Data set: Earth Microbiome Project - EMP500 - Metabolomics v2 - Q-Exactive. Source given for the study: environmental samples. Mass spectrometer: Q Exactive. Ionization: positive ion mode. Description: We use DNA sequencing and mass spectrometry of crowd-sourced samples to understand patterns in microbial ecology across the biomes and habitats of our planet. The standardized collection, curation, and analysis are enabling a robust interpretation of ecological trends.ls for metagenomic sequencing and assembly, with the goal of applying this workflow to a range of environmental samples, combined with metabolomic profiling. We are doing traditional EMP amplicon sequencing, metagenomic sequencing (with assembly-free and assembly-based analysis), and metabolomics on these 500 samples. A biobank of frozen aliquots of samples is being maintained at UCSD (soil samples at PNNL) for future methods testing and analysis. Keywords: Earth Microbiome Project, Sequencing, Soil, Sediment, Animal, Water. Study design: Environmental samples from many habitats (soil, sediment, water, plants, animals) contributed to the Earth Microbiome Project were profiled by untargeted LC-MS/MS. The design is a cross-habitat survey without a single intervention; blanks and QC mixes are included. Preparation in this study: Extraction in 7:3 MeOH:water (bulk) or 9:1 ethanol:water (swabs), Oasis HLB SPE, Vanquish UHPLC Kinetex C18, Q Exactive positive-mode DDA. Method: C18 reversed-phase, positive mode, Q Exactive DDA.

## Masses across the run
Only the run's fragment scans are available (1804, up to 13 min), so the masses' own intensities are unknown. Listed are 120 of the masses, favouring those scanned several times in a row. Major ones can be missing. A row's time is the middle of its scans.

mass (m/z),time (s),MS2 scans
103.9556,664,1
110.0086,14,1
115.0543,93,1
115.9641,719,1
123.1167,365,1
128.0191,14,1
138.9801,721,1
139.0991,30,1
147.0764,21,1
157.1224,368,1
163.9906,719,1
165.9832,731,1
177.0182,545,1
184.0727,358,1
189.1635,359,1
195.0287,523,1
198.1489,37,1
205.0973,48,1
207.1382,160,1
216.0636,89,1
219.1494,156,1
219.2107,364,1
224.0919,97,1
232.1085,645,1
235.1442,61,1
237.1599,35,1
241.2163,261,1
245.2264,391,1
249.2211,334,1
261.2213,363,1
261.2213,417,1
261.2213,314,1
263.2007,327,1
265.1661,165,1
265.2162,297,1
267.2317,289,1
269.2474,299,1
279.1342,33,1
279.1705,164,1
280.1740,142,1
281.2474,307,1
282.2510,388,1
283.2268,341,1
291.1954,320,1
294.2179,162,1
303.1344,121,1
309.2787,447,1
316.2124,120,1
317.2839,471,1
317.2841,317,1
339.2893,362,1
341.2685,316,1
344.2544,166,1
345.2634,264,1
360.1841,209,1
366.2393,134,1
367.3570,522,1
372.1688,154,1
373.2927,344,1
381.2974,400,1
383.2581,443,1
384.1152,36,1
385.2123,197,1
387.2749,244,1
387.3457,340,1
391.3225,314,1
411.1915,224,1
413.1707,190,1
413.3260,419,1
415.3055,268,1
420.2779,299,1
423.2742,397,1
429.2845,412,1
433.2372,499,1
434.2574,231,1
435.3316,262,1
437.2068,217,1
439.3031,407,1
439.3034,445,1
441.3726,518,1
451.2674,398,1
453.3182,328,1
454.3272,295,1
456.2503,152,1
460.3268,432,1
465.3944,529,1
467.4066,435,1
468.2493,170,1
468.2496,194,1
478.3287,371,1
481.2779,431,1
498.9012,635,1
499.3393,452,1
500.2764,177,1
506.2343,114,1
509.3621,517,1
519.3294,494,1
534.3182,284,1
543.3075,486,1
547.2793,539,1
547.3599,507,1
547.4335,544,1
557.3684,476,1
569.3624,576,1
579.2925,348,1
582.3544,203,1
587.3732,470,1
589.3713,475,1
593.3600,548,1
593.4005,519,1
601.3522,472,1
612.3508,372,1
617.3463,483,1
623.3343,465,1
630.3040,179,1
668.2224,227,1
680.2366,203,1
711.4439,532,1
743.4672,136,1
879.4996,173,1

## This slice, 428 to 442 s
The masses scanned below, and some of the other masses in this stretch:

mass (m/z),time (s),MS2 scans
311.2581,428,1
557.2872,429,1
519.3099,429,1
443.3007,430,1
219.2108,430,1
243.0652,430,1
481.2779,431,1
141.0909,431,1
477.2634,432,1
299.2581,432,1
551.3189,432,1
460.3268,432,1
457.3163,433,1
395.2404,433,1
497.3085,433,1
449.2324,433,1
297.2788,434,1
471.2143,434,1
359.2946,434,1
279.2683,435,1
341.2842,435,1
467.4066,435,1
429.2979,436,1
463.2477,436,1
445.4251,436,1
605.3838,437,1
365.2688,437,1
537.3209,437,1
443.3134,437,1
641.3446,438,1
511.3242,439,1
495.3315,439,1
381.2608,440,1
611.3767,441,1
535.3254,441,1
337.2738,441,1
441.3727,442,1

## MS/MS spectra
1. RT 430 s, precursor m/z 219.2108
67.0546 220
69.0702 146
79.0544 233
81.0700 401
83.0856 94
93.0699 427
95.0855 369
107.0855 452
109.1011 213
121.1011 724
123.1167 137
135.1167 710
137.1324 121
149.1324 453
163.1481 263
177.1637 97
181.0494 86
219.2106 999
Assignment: Ion formula C16H27+; adduct and structure open.
Assigned peaks:
  m/z 67.0546 C5H7+
  m/z 69.0702 C5H9+
  m/z 79.0544 C6H7+
  m/z 81.0700 C6H9+
  m/z 83.0856 C6H11+
  m/z 93.0699 C7H9+
  m/z 95.0855 C7H11+
  m/z 107.0855 C8H11+
  m/z 109.1011 C8H13+
  m/z 123.1167 C9H15+ (C7H12 lost)
  m/z 137.1324 C10H17+ (C6H10 lost)
  m/z 149.1324 C11H17+ (C5H10 lost)
  m/z 163.1481 C12H19+ (C4H8 lost)
  m/z 177.1637 C13H21+ (C3H6 lost)
  m/z 219.2106 precursor

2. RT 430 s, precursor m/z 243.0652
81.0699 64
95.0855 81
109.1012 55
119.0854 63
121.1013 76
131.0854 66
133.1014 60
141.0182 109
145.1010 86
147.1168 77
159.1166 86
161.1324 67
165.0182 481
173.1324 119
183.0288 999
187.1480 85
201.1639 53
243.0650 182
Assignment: Losses from the precursor: C6H6 to 165.0182.

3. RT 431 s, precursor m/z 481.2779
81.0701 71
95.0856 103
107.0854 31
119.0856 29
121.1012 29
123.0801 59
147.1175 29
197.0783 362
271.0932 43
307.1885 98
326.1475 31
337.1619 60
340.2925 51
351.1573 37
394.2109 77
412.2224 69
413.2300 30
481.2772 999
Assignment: Fragments with one fitting formula: 123.0801 C8H11O+, 119.0856 C9H11+, 107.0854 C8H11+, 95.0856 C7H11+, 81.0701 C6H9+.

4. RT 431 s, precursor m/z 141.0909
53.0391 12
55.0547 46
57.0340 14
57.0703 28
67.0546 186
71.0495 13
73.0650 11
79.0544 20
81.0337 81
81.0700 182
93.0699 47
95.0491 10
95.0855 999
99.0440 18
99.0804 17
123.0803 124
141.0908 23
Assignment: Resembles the [M+H]+ spectrum of FA 9:2 (m/z 155.1067); the precursor differs by -CH2. That gives C8H12O2 ([M+H]+). Probably one CH2 fewer (demethylated form or lower homolog); the site is not known. The formula is firmer than the structure.
Assigned peaks:
  m/z 53.0391 C4H5+ (C4H8O2 lost)
  m/z 55.0547 C4H7+ (C4H6O2 lost)
  m/z 57.0340 C3H5O+ (C5H8O lost)
  m/z 57.0703 C4H9+ (C4H4O2 lost)
  m/z 67.0546 C5H7+ (C3H6O2 lost)
  m/z 71.0495 C4H7O+ (C4H6O lost)
  m/z 79.0544 C6H7+ (C2H6O2 lost)
  m/z 81.0337 C5H5O+ (C3H8O lost)
  m/z 81.0700 C6H9+ (C2H4O2 lost)
  m/z 93.0699 C7H9+ (CH4O2 lost)
  m/z 95.0491 C6H7O+ (C2H6O lost)
  m/z 95.0855 C7H11+ (CH2O2 lost)
  m/z 99.0440 C5H7O2+ (C3H6 lost)
  m/z 99.0804 C6H11O+ (C2H2O lost)
  m/z 123.0803 C8H11O+ (H2O lost)
  m/z 141.0908 precursor

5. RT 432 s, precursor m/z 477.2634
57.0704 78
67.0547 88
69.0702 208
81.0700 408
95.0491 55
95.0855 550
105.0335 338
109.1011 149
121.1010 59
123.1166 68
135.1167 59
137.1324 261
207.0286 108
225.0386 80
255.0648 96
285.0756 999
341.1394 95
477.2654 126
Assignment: Ion formula probably C30H37O5+.
Assigned peaks:
  m/z 57.0704 C4H9+
  m/z 67.0547 C5H7+
  m/z 69.0702 C5H9+
  m/z 81.0700 C6H9+
  m/z 95.0491 C6H7O+
  m/z 95.0855 C7H11+
  m/z 105.0335 C7H5O+
  m/z 109.1011 C8H13+
  m/z 123.1166 C9H15+
  m/z 137.1324 C10H17+
  m/z 207.0286 C10H7O5+
  m/z 255.0648 C15H11O4+
  m/z 285.0756 C16H13O5+
  m/z 341.1394 C20H21O5+
  m/z 477.2654 precursor

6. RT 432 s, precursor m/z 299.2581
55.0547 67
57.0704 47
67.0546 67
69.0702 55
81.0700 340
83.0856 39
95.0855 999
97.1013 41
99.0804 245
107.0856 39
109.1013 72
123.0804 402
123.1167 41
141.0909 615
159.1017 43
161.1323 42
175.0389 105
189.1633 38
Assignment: Ion formula C18H35O3+; adduct and structure open.
Assigned peaks:
  m/z 55.0547 C4H7+
  m/z 57.0704 C4H9+
  m/z 67.0546 C5H7+
  m/z 69.0702 C5H9+
  m/z 81.0700 C6H9+
  m/z 95.0855 C7H11+
  m/z 97.1013 C7H13+
  m/z 99.0804 C6H11O+
  m/z 109.1013 C8H13+
  m/z 123.0804 C8H11O+
  m/z 123.1167 C9H15+
  m/z 141.0909 C8H13O2+
  m/z 159.1017 C8H15O3+
  m/z 161.1323 C12H17+

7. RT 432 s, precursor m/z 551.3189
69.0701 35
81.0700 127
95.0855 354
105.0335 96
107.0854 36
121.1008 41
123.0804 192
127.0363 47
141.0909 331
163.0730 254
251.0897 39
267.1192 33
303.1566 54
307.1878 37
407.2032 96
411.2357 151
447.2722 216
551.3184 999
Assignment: Ion formula probably C28H48NaO9+.
Assigned peaks:
  m/z 69.0701 C5H9+
  m/z 81.0700 C6H9+
  m/z 95.0855 C7H11+
  m/z 105.0335 C7H5O+
  m/z 107.0854 C8H11+
  m/z 123.0804 C8H11O+
  m/z 127.0363 C4H8NaO3+
  m/z 141.0909 C8H13O2+
  m/z 163.0730 C8H12NaO2+
  m/z 251.0897 C11H16NaO5+
  m/z 303.1566 C16H24NaO4+
  m/z 307.1878 C16H28NaO4+
  m/z 407.2032 C20H32NaO7+
  m/z 411.2357 C20H36NaO7+
  m/z 447.2722 C24H40NaO6+
  m/z 551.3184 precursor

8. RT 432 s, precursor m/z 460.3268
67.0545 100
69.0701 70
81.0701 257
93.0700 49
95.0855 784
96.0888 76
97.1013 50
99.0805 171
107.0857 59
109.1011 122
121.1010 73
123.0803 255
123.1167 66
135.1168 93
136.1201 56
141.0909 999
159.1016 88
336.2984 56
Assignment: Ion C24H46NO7+, likely [M+NH4]+ of C24H42O7; structure open.
Assigned peaks:
  m/z 67.0545 C5H7+
  m/z 69.0701 C5H9+
  m/z 81.0701 C6H9+
  m/z 93.0700 C7H9+
  m/z 95.0855 C7H11+
  m/z 97.1013 C7H13+
  m/z 99.0805 C6H11O+
  m/z 107.0857 C8H11+
  m/z 109.1011 C8H13+
  m/z 123.0803 C8H11O+
  m/z 123.1167 C9H15+
  m/z 141.0909 C8H13O2+
  m/z 159.1016 C8H15O3+

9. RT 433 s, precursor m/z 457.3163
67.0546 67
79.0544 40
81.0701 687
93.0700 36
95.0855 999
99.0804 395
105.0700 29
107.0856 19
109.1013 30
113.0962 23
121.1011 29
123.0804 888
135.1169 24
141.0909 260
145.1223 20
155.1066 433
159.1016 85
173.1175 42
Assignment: Tentative formulas, best first: C25H45O7+ 0.90. If right, neutral C25H44O7, [M+H]+. Assuming C25H45O7+: assigned product ions: 173.1175 C9H17O3+, 159.1016 C8H15O3+, 155.1066 C9H15O2+, 141.0909 C8H13O2+, 123.0804 C8H11O+, 99.0804 C6H11O+, 95.0855 C7H11+, 81.0701 C6H9+, 67.0546 C5H7+.

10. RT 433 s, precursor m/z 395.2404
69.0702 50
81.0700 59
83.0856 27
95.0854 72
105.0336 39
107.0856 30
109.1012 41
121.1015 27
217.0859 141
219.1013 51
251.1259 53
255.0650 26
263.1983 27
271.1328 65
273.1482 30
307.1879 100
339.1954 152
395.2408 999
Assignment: Losses from the precursor: C5H8O4 to 263.1983. Fragments with one fitting formula: 109.1012 C8H13+, 107.0856 C8H11+, 95.0854 C7H11+, 83.0856 C6H11+, 81.0700 C6H9+, 69.0702 C5H9+.

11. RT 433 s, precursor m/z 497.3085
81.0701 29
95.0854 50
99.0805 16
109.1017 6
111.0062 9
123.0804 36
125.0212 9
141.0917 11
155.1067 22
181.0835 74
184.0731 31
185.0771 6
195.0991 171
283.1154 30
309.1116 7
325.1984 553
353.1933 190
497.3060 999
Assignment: Tentative formulas, best first: C25H46NaO8+ 0.57. If right, neutral C25H46O8, [M+Na]+. Assuming C25H46NaO8+: assigned ions: 353.1933 C17H30NaO6+, 325.1984 C16H30NaO5+, 283.1154 C12H20NaO6+, 195.0991 C9H16NaO3+, 181.0835 C8H14NaO3+, 155.1067 C9H15O2+, 123.0804 C8H11O+, 95.0854 C7H11+, 81.0701 C6H9+.

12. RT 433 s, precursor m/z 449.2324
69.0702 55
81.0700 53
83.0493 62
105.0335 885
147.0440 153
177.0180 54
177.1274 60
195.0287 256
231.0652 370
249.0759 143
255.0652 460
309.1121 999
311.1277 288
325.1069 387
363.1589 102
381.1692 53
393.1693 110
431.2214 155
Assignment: Ion formula C28H33O5+; adduct and structure open. Class: Benzene and substituted derivatives.
Assigned peaks:
  m/z 69.0702 C5H9+
  m/z 81.0700 C6H9+
  m/z 83.0493 C5H7O+
  m/z 105.0335 C7H5O+
  m/z 147.0440 C9H7O2+
  m/z 177.0180 C9H5O4+
  m/z 177.1274 C12H17O+
  m/z 195.0287 C9H7O5+
  m/z 231.0652 C13H11O4+
  m/z 249.0759 C13H13O5+
  m/z 255.0652 C15H11O4+
  m/z 309.1121 C19H17O4+
  m/z 311.1277 C19H19O4+
  m/z 325.1069 C19H17O5+
  m/z 363.1589 C23H23O4+ (C5H10O lost)
  m/z 381.1692 C23H25O5+ (C5H8 lost)
  m/z 393.1693 C24H25O5+ (C4H8 lost)
  m/z 431.2214 C28H31O4+ (H2O lost)

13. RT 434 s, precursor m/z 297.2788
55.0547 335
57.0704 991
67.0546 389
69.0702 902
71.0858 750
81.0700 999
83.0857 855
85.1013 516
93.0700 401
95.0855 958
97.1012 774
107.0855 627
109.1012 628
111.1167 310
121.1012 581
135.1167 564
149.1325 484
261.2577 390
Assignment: Ion formula C19H37O2+; adduct and structure open.
Assigned peaks:
  m/z 55.0547 C4H7+
  m/z 57.0704 C4H9+
  m/z 67.0546 C5H7+
  m/z 69.0702 C5H9+
  m/z 71.0858 C5H11+
  m/z 81.0700 C6H9+
  m/z 83.0857 C6H11+
  m/z 85.1013 C6H13+
  m/z 93.0700 C7H9+
  m/z 95.0855 C7H11+
  m/z 97.1012 C7H13+
  m/z 107.0855 C8H11+
  m/z 109.1012 C8H13+
  m/z 111.1167 C8H15+
  m/z 149.1325 C11H17+
  m/z 261.2577 C19H33+ (2 H2O lost)

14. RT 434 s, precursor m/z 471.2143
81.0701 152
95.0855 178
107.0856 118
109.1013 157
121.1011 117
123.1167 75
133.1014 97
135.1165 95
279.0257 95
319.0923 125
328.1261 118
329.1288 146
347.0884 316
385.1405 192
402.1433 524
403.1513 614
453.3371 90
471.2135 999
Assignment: Ion C28H32NaO5+, likely [M+Na]+ of C28H32O5; structure open.
Assigned peaks:
  m/z 81.0701 C6H9+
  m/z 95.0855 C7H11+
  m/z 107.0856 C8H11+
  m/z 109.1013 C8H13+
  m/z 123.1167 C9H15+
  m/z 133.1014 C10H13+
  m/z 279.0257 C14H8NaO5+
  m/z 347.0884 C19H16NaO5+
  m/z 385.1405 C23H22NaO4+ (C5H10O lost)
  m/z 402.1433 C23H23NaO5+•
  m/z 403.1513 C23H24NaO5+ (C5H8 lost)
  m/z 471.2135 precursor

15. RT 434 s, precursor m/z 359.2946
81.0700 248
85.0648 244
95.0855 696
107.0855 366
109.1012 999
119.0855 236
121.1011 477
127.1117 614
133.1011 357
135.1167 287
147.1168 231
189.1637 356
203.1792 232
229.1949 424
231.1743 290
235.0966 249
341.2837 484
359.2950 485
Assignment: Ion formula C24H39O2+; adduct and structure open.
Assigned peaks:
  m/z 81.0700 C6H9+
  m/z 85.0648 C5H9O+
  m/z 95.0855 C7H11+
  m/z 107.0855 C8H11+
  m/z 109.1012 C8H13+
  m/z 119.0855 C9H11+
  m/z 127.1117 C8H15O+
  m/z 133.1011 C10H13+
  m/z 147.1168 C11H15+
  m/z 189.1637 C14H21+
  m/z 203.1792 C15H23+
  m/z 229.1949 C17H25+
  m/z 231.1743 C16H23O+
  m/z 341.2837 C24H37O+ (H2O lost)
  m/z 359.2950 precursor

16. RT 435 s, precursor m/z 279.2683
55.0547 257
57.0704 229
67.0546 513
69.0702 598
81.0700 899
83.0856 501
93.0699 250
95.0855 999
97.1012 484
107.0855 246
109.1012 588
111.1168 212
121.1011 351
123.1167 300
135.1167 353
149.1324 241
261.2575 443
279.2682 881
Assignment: Ion formula C19H35O+; adduct and structure open.
Assigned peaks:
  m/z 55.0547 C4H7+
  m/z 57.0704 C4H9+
  m/z 67.0546 C5H7+
  m/z 69.0702 C5H9+
  m/z 81.0700 C6H9+
  m/z 83.0856 C6H11+
  m/z 93.0699 C7H9+
  m/z 95.0855 C7H11+
  m/z 97.1012 C7H13+
  m/z 107.0855 C8H11+
  m/z 109.1012 C8H13+
  m/z 111.1168 C8H15+
  m/z 123.1167 C9H15+
  m/z 149.1324 C11H17+
  m/z 261.2575 C19H33+ (H2O lost)
  m/z 279.2682 precursor

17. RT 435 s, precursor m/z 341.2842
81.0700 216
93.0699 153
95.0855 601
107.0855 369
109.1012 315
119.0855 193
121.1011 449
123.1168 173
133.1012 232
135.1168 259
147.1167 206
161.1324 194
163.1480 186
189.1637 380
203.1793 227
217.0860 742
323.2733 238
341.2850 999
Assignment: Ion formula C24H37O+; adduct and structure open.
Assigned peaks:
  m/z 81.0700 C6H9+
  m/z 93.0699 C7H9+
  m/z 95.0855 C7H11+
  m/z 107.0855 C8H11+
  m/z 109.1012 C8H13+
  m/z 119.0855 C9H11+
  m/z 123.1168 C9H15+
  m/z 133.1012 C10H13+
  m/z 147.1167 C11H15+
  m/z 161.1324 C12H17+
  m/z 163.1480 C12H19+
  m/z 189.1637 C14H21+
  m/z 203.1793 C15H23+
  m/z 323.2733 C24H35+ (H2O lost)
  m/z 341.2850 precursor

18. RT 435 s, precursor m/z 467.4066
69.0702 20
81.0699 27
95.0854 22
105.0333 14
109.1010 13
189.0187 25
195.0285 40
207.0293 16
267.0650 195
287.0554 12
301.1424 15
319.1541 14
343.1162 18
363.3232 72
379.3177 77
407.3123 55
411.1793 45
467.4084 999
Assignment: Fragments with one fitting formula: 109.1010 C8H13+, 95.0854 C7H11+, 81.0699 C6H9+, 69.0702 C5H9+.

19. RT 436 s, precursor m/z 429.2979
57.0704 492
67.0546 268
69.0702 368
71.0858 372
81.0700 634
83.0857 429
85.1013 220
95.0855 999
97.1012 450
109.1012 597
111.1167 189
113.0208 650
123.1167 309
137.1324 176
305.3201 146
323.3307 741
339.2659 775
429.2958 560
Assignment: Ion formula probably C25H42NaO4+.
Assigned peaks:
  m/z 57.0704 C4H9+
  m/z 67.0546 C5H7+
  m/z 69.0702 C5H9+
  m/z 71.0858 C5H11+
  m/z 81.0700 C6H9+
  m/z 83.0857 C6H11+
  m/z 85.1013 C6H13+
  m/z 95.0855 C7H11+
  m/z 97.1012 C7H13+
  m/z 109.1012 C8H13+
  m/z 111.1167 C8H15+
  m/z 113.0208 C3H6NaO3+
  m/z 123.1167 C9H15+
  m/z 137.1324 C10H17+
  m/z 305.3201 C22H41+
  m/z 339.2659 C22H36NaO+ (C3H6O3 lost)
  m/z 429.2958 precursor

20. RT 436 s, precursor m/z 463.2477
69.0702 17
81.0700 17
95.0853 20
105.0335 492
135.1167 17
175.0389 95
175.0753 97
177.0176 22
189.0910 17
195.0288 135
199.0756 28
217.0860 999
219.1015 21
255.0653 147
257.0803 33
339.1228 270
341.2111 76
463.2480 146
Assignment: Ion formula probably C29H35O5+.
Assigned peaks:
  m/z 105.0335 C7H5O+
  m/z 175.0389 C10H7O3+
  m/z 175.0753 C11H11O2+
  m/z 195.0288 C9H7O5+
  m/z 217.0860 C13H13O3+
  m/z 255.0653 C15H11O4+
  m/z 339.1228 C20H19O5+
  m/z 341.2111 C22H29O3+
  m/z 463.2480 precursor

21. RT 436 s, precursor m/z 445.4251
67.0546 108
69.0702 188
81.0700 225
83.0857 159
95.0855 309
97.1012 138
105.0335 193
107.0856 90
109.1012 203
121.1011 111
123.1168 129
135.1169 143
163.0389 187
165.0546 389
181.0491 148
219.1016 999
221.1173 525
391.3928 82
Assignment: Fragments with one fitting formula: 123.1168 C9H15+, 109.1012 C8H13+, 107.0856 C8H11+, 97.1012 C7H13+, 95.0855 C7H11+, 83.0857 C6H11+, 81.0700 C6H9+, 69.0702 C5H9+, 67.0546 C5H7+.

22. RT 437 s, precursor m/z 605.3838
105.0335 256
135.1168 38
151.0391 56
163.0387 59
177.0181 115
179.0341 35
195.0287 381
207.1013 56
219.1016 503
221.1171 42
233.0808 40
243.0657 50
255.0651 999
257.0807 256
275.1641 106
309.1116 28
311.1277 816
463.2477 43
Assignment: Ion C38H53O6+, likely [M+H]+ of C38H52O6; structure open.
Assigned peaks:
  m/z 105.0335 C7H5O+
  m/z 151.0391 C8H7O3+
  m/z 163.0387 C9H7O3+
  m/z 177.0181 C9H5O4+
  m/z 195.0287 C9H7O5+
  m/z 207.1013 C12H15O3+
  m/z 219.1016 C13H15O3+
  m/z 221.1171 C13H17O3+
  m/z 243.0657 C14H11O4+
  m/z 255.0651 C15H11O4+
  m/z 257.0807 C15H13O4+
  m/z 275.1641 C17H23O3+
  m/z 311.1277 C19H19O4+
  m/z 463.2477 C29H35O5+

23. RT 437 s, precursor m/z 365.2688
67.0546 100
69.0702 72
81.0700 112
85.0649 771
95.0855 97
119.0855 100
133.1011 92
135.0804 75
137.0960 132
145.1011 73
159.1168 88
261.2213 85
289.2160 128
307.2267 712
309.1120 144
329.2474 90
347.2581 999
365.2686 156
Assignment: Ion formula C22H37O4+; adduct and structure open.
Assigned peaks:
  m/z 67.0546 C5H7+
  m/z 69.0702 C5H9+
  m/z 81.0700 C6H9+
  m/z 85.0649 C5H9O+
  m/z 95.0855 C7H11+
  m/z 119.0855 C9H11+
  m/z 133.1011 C10H13+
  m/z 135.0804 C9H11O+
  m/z 137.0960 C9H13O+
  m/z 145.1011 C11H13+
  m/z 159.1168 C12H15+
  m/z 261.2213 C18H29O+
  m/z 289.2160 C19H29O2+ (C3H8O2 lost)
  m/z 307.2267 C19H31O3+ (C3H6O lost)
  m/z 329.2474 C22H33O2+ (2 H2O lost)
  m/z 347.2581 C22H35O3+ (H2O lost)
  m/z 365.2686 precursor

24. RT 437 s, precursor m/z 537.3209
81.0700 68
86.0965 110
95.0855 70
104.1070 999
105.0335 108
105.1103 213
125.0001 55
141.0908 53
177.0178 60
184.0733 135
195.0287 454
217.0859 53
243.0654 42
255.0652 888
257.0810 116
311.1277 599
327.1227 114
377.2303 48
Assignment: Fragments with one fitting formula: 141.0908 C8H13O2+, 104.1070 C5H14NO+, 95.0855 C7H11+, 86.0965 C5H12N+, 81.0700 C6H9+. Possible markers: 104.1070 (choline).

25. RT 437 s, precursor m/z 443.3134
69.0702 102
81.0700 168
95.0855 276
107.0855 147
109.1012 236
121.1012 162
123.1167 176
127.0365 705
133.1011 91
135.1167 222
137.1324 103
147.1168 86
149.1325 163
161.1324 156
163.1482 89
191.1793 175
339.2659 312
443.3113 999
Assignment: Fragments with one fitting formula: 163.1482 C12H19+, 161.1324 C12H17+, 149.1325 C11H17+, 147.1168 C11H15+, 137.1324 C10H17+, 133.1011 C10H13+, 123.1167 C9H15+, 109.1012 C8H13+, 107.0855 C8H11+, 95.0855 C7H11+, 81.0700 C6H9+, 69.0702 C5H9+. Tentative formulas, best first: C26H44NaO4+ 0.25.

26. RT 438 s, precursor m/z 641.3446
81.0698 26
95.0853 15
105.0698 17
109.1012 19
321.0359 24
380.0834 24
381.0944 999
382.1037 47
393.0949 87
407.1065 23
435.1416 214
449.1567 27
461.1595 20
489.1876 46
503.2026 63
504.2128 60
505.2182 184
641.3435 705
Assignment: Ion C38H50NaO7+, likely [M+Na]+ of C38H50O7; structure open.
Assigned peaks:
  m/z 381.0944 C19H18NaO7+
  m/z 393.0949 C20H18NaO7+
  m/z 435.1416 C23H24NaO7+
  m/z 489.1876 C27H30NaO7+
  m/z 503.2026 C28H32NaO7+
  m/z 505.2182 C28H34NaO7+
  m/z 641.3435 precursor

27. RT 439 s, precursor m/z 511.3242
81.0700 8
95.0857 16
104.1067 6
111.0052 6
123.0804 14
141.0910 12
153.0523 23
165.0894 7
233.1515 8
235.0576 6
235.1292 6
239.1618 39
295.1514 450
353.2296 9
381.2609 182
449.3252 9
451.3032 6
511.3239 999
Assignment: Ion C26H48NaO8+, likely [M+Na]+ of C26H48O8; structure open.
Assigned peaks:
  m/z 153.0523 C6H10NaO3+
  m/z 239.1618 C12H24NaO3+
  m/z 295.1514 C14H24NaO5+
  m/z 381.2609 C20H38NaO5+
  m/z 511.3239 precursor

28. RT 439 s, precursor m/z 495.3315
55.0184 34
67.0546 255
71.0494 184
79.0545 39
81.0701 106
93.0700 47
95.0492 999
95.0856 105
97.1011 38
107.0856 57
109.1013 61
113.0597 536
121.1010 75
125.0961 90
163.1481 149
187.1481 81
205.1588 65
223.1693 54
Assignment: Ion formula C28H47O7+; adduct and structure open.
Assigned peaks:
  m/z 67.0546 C5H7+
  m/z 71.0494 C4H7O+
  m/z 81.0701 C6H9+
  m/z 93.0700 C7H9+
  m/z 95.0492 C6H7O+
  m/z 95.0856 C7H11+
  m/z 107.0856 C8H11+
  m/z 109.1013 C8H13+
  m/z 113.0597 C6H9O2+
  m/z 125.0961 C8H13O+
  m/z 163.1481 C12H19+
  m/z 187.1481 C14H19+
  m/z 205.1588 C14H21O+
  m/z 223.1693 C14H23O2+

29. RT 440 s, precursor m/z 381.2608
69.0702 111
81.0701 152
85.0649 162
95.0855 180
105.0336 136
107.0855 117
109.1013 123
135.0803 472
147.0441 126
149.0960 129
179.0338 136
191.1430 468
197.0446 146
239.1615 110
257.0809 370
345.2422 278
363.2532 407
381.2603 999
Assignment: Ion formula C20H38NaO5+; adduct and structure open. Another ion of the same compound would help confirm this.
Assigned peaks:
  m/z 69.0702 C5H9+
  m/z 81.0701 C6H9+
  m/z 85.0649 C5H9O+
  m/z 95.0855 C7H11+
  m/z 105.0336 C7H5O+
  m/z 107.0855 C8H11+
  m/z 109.1013 C8H13+
  m/z 135.0803 C9H11O+
  m/z 149.0960 C10H13O+
  m/z 191.1430 C13H19O+
  m/z 239.1615 C12H24NaO3+
  m/z 381.2603 precursor

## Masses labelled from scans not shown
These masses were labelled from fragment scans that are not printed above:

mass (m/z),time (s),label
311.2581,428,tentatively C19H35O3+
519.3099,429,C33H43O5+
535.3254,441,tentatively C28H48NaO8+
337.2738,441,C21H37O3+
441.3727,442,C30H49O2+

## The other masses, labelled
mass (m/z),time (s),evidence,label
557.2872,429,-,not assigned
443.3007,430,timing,probably [M+H]+ of the molecule that gives 460.3268 (C24H42O7)
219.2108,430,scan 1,C16H27+
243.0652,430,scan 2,not assigned
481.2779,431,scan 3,not assigned
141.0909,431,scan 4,probably C8H12O2 [M+H]+
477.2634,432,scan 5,tentatively C30H37O5+
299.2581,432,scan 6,C18H35O3+
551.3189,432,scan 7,tentatively C28H48NaO9+
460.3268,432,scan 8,probably C24H42O7 [M+NH4]+
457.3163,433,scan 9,not assigned
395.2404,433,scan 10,not assigned
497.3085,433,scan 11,not assigned
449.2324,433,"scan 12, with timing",probably [M+H]+ of the molecule that gives 471.2143 (C28H32O5)
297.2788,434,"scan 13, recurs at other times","C19H37O2+ (perhaps background, or a peak's tail)"
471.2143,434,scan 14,probably C28H32O5 [M+Na]+
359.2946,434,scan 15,C24H39O2+
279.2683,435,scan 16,C19H35O+
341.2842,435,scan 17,C24H37O+
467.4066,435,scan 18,not assigned
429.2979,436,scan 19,tentatively C25H42NaO4+
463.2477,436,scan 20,tentatively C29H35O5+
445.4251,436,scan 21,not assigned
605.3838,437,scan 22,probably C38H52O6 [M+H]+
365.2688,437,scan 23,C22H37O4+
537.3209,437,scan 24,not assigned
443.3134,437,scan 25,not assigned
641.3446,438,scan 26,probably C38H50O7 [M+Na]+
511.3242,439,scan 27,probably C26H48O8 [M+Na]+
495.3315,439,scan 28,C28H47O7+
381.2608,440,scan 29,probably C20H38NaO5+
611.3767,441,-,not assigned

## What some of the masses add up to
- At 432 s, 2 masses probably come from one molecule, C24H42O7: 460.3268 [M+NH4]+ and 443.3007 [M+H]+.
- At 434 s, 2 masses probably come from one molecule, C28H32O5: 471.2143 [M+Na]+ and 449.2324 [M+H]+.